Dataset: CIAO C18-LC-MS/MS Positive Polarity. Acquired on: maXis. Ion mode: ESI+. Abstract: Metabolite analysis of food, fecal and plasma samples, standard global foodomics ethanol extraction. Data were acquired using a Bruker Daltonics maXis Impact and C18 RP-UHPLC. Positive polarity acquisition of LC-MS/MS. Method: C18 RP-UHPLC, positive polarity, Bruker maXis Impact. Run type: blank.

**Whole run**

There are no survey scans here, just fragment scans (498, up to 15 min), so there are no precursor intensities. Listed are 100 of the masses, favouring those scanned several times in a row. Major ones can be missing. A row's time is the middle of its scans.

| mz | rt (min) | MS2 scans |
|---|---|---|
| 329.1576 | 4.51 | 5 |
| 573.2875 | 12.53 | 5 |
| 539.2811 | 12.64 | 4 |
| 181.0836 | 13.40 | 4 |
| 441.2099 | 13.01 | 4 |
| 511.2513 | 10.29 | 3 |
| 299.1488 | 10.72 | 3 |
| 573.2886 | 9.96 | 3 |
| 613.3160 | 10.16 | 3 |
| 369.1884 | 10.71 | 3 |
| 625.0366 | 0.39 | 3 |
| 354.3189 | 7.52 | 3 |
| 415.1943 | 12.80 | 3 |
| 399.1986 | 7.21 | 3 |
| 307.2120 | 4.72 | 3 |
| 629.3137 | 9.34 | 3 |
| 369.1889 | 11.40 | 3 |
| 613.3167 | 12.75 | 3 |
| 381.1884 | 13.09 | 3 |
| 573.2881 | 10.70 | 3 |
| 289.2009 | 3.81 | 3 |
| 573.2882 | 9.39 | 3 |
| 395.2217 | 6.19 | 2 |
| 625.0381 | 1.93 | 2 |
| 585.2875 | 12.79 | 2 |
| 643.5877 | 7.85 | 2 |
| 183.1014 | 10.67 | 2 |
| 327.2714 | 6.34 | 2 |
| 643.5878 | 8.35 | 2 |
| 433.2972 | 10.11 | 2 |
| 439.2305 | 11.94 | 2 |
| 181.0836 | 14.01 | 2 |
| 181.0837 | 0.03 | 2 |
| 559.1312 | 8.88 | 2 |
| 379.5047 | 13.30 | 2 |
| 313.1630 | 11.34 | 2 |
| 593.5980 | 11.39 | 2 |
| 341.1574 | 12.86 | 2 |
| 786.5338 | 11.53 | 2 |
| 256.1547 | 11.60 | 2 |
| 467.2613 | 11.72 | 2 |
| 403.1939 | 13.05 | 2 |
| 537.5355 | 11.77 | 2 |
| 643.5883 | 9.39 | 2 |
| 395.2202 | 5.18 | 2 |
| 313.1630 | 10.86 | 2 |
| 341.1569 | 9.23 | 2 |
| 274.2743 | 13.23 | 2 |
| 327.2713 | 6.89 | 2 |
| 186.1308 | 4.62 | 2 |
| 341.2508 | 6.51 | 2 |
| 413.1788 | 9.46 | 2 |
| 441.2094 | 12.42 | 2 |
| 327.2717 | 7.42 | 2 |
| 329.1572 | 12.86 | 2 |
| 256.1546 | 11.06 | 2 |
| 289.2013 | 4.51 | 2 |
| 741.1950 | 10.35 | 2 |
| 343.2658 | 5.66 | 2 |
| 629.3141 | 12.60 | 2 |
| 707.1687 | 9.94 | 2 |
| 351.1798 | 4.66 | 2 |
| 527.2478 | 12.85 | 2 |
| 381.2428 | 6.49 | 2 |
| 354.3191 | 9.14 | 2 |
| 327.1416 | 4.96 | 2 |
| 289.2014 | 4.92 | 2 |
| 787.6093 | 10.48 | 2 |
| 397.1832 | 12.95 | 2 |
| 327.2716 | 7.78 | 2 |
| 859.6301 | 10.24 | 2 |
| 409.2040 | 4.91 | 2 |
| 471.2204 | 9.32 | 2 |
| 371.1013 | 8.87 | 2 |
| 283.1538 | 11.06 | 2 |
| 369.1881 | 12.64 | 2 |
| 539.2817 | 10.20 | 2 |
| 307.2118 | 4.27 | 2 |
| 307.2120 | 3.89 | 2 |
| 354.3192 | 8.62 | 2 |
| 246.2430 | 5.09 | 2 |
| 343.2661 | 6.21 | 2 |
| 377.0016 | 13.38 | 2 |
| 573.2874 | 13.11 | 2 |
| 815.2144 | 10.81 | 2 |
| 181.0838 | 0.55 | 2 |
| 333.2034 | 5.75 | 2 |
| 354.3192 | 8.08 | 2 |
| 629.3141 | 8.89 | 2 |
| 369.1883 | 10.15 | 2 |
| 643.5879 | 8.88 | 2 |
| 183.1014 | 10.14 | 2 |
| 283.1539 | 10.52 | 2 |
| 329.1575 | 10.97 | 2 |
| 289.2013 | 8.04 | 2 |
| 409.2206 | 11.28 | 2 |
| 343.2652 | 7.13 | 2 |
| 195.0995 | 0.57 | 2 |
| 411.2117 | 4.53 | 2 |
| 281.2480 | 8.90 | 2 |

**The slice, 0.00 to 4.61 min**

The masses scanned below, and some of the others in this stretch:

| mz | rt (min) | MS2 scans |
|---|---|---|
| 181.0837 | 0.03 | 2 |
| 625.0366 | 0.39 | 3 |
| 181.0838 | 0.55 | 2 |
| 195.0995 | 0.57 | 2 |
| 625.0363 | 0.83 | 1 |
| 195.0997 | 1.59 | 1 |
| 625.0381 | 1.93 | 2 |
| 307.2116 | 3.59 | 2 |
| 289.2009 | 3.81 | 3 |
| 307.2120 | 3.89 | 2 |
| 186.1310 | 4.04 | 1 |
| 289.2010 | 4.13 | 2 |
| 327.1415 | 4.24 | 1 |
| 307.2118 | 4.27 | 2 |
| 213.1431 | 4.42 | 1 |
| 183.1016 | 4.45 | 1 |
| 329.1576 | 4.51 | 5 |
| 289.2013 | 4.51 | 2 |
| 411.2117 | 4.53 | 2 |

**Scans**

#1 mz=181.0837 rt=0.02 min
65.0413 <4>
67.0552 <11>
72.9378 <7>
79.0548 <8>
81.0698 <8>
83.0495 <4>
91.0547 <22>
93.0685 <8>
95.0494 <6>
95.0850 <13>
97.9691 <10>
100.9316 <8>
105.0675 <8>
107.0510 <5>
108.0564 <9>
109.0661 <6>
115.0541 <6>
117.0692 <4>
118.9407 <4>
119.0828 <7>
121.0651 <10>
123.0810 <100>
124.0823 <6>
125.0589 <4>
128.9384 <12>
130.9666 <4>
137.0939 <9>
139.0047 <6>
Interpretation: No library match. No formula scored well. By mass alone: 95.0850 C7H11+, 81.0698 C6H9+, 67.0552 C5H7+.

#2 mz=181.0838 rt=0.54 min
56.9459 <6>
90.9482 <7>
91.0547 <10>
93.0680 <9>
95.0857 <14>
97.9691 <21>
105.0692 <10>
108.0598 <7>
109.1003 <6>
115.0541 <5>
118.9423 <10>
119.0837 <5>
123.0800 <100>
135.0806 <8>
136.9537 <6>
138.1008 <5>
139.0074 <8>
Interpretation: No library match. No formula scored well. By mass alone: 105.0692 C8H9+, 95.0857 C7H11+.

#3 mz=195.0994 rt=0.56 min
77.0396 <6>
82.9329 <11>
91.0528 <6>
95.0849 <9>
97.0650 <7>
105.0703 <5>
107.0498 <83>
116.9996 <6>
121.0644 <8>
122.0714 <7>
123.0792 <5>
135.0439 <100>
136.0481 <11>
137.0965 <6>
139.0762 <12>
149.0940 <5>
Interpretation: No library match. No formula scored well. By mass alone: 139.0762 C8H11O2+, 95.0849 C7H11+.

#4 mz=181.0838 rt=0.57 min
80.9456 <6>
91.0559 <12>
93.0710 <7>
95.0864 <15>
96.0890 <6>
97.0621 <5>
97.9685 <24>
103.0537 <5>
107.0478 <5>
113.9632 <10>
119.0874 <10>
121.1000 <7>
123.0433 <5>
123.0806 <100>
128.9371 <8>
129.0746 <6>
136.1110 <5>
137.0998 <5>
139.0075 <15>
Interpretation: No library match. No formula scored well. By mass alone: 103.0537 C8H7+, 95.0864 C7H11+.

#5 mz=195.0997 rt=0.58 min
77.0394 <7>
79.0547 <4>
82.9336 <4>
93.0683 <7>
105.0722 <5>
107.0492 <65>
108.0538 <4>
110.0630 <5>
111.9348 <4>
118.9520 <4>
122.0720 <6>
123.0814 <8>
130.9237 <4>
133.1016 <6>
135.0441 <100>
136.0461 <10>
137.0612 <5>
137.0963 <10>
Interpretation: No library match. No formula scored well.

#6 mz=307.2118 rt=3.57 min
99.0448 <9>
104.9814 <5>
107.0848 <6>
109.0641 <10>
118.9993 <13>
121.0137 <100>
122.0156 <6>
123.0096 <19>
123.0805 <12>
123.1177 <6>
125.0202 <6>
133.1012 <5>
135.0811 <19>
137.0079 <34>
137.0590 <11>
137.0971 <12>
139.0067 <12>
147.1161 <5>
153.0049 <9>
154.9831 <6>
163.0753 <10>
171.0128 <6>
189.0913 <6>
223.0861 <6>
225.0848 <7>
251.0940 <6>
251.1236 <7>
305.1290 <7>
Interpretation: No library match. No formula scored well. By mass alone: 147.1161 C11H15+, 135.0811 C9H11O+, 123.1177 C9H15+, 107.0848 C8H11+, 99.0448 C5H7O2+.

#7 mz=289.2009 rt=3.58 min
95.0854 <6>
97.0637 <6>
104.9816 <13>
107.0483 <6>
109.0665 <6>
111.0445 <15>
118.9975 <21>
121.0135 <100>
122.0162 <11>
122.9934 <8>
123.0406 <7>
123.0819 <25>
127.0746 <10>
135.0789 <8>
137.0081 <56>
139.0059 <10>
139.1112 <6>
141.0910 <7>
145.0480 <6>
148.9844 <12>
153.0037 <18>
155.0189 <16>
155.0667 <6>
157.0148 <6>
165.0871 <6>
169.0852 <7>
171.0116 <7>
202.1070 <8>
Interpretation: Fragment formulas: 121.0135 C3H5O5+, 118.9975 C3H3O5+, 111.0445 C6H7O2+. Tentative composition C15H29O5+.

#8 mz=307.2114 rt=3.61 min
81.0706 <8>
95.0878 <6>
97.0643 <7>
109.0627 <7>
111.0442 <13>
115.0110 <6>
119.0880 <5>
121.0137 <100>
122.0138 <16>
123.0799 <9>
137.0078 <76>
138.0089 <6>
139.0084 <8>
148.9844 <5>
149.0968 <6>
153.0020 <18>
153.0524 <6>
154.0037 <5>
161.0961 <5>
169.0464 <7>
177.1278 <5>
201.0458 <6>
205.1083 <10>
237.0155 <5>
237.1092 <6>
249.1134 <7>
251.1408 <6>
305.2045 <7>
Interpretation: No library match. No formula scored well. By mass alone: 149.0968 C10H13O+, 81.0706 C6H9+.

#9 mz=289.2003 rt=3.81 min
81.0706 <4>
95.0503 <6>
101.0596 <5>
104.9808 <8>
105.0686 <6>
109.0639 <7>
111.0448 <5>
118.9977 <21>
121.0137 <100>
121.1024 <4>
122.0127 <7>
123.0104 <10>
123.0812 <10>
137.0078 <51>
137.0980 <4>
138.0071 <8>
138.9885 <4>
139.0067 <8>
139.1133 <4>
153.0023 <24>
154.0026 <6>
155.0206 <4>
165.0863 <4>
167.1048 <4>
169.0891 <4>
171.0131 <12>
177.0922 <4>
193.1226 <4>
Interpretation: Tentative composition C15H29O5+. The call may need more than this one scan.

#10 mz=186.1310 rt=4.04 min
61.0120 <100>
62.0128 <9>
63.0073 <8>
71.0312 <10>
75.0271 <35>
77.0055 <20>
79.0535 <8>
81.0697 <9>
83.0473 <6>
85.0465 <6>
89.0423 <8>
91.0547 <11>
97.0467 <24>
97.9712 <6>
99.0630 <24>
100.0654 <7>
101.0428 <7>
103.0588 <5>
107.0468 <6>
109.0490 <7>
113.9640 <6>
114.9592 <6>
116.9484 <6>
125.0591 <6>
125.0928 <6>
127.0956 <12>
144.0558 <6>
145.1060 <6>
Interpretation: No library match. No formula scored well. By mass alone: 81.0697 C6H9+.

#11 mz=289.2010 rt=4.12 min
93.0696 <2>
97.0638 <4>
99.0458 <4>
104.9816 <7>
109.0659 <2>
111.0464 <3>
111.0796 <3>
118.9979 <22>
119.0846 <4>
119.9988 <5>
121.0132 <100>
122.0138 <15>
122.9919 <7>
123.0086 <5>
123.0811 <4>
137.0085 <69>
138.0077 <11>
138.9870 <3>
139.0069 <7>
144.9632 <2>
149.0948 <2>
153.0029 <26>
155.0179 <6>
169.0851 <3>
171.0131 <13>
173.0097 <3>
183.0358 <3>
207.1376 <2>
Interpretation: Tentative composition C15H29O5+. The call may need more than this one scan.

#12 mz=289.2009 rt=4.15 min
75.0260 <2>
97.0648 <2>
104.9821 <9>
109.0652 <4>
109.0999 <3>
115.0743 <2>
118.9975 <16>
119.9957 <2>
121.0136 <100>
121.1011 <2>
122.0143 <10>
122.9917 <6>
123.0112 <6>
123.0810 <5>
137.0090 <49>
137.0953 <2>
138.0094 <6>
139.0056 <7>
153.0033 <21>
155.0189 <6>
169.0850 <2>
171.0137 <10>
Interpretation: Tentative composition C15H29O5+. The call may need more than this one scan.

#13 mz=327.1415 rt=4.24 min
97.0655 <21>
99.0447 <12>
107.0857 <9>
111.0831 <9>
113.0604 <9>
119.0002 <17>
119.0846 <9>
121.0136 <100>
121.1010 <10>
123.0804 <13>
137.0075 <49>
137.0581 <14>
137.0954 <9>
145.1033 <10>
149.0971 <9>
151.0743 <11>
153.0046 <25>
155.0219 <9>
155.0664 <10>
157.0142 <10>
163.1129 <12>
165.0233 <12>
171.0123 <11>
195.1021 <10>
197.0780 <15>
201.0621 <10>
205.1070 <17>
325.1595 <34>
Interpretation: Tentative composition C14H24NaO7+. The call may need more than this one scan.

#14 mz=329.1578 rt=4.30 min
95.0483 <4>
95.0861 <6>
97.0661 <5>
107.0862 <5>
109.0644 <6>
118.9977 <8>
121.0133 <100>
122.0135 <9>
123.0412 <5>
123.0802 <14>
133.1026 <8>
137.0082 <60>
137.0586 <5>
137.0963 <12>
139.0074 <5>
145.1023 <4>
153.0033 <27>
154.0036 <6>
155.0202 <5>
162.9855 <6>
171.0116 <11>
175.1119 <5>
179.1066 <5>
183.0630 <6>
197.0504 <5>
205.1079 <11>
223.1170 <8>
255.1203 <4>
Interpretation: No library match. Formula candidates: C14H26NaO7+ 0.10. By mass alone: 107.0862 C8H11+, 95.0861 C7H11+.

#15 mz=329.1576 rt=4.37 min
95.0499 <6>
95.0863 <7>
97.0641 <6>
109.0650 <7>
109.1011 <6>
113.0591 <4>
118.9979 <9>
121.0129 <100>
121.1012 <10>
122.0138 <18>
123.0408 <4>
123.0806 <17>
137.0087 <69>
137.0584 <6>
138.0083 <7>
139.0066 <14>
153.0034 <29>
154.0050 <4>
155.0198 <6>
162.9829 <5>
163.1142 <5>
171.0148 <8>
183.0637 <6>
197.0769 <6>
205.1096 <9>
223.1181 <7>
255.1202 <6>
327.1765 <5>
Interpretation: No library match. Formula candidates: C14H26NaO7+ 0.11. By mass alone: 109.1011 C8H13+, 95.0863 C7H11+, 95.0499 C6H7O+.

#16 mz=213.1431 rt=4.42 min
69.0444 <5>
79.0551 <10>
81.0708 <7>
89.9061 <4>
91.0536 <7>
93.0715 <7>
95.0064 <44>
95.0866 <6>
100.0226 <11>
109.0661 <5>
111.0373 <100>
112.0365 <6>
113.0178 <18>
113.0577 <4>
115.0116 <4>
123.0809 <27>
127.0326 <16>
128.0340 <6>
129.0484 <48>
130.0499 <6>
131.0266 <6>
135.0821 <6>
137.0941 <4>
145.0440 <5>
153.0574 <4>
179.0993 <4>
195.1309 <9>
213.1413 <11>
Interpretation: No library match. No formula scored well. By mass alone: 95.0866 C7H11+, 81.0708 C6H9+, 79.0551 C6H7+.

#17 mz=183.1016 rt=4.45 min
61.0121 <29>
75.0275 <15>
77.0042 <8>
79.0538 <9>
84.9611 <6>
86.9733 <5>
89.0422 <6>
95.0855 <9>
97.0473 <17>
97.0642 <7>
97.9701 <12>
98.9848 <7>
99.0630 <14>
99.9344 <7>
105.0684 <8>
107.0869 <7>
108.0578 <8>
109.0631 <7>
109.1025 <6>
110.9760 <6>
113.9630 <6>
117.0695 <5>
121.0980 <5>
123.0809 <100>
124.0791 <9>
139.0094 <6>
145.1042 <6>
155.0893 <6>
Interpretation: Assigned ions: 117.0695 C9H9+, 97.0642 C6H9O+, 95.0855 C7H11+, 79.0538 C6H7+. Ion C10H15O3+, likely [M+H]+ of C10H14O3; structure open.
Structure candidates for C10H14O3 [M+H]+, most likely first: (1,4-dimethyl-2-oxocyclohex-3-en-1-yl) acetate, CC(=O)OC1(C)CCC(C)=CC1=O (0.05) | (2,2-dimethyl-5-oxocyclohex-3-en-1-yl) acetate, CC(=O)OC1CC(=O)C=CC1(C)C (0.04) | (5,5-dimethyl-2-oxocyclohex-3-en-1-yl) acetate, CC(=O)OC1CC(C)(C)C=CC1=O (0.03) | not listed (0.88)

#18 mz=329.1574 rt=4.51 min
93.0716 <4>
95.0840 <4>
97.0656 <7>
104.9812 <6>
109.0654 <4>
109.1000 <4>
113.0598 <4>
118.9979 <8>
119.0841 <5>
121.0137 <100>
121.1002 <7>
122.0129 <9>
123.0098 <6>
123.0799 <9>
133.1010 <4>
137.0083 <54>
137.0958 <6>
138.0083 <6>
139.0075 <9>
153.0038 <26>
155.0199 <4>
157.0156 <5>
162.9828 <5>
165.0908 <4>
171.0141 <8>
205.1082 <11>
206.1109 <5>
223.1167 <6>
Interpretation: Tentative composition C14H26NaO7+. The call may need more than this one scan.

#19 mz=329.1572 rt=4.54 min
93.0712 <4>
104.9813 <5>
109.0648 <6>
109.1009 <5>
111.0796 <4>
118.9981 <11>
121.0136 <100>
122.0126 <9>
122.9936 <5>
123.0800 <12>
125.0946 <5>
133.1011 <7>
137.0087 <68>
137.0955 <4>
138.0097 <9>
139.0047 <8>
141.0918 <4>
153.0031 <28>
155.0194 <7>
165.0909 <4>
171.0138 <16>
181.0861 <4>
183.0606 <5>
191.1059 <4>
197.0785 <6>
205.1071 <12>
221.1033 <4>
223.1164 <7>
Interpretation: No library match. Formula candidates: C14H26NaO7+ 0.12. By mass alone: 133.1011 C10H13+.

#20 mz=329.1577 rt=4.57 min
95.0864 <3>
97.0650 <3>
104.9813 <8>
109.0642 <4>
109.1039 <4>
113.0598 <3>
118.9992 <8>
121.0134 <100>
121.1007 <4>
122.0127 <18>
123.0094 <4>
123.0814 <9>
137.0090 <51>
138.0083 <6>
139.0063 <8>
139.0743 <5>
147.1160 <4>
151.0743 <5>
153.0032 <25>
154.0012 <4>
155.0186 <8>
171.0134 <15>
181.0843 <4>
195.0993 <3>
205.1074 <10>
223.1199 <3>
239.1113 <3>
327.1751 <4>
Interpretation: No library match. Formula candidates: C14H26NaO7+ 0.12.

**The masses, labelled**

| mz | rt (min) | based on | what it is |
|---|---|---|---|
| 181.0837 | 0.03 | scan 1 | unknown |
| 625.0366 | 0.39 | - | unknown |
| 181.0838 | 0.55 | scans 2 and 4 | unknown |
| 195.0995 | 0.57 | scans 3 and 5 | unknown |
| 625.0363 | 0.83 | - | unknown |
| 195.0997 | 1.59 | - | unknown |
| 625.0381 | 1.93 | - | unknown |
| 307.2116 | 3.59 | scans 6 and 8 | unknown |
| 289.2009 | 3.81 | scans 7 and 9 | tentatively C15H29O5+ |
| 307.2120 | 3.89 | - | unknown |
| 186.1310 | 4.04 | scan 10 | unknown |
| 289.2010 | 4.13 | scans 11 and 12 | tentatively C15H29O5+ |
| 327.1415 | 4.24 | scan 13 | tentatively C14H24NaO7+ |
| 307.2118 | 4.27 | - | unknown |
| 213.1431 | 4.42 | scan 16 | unknown |
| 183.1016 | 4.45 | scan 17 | probably C10H14O3 [M+H]+ |
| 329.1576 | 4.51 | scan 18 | tentatively C14H26NaO7+ |
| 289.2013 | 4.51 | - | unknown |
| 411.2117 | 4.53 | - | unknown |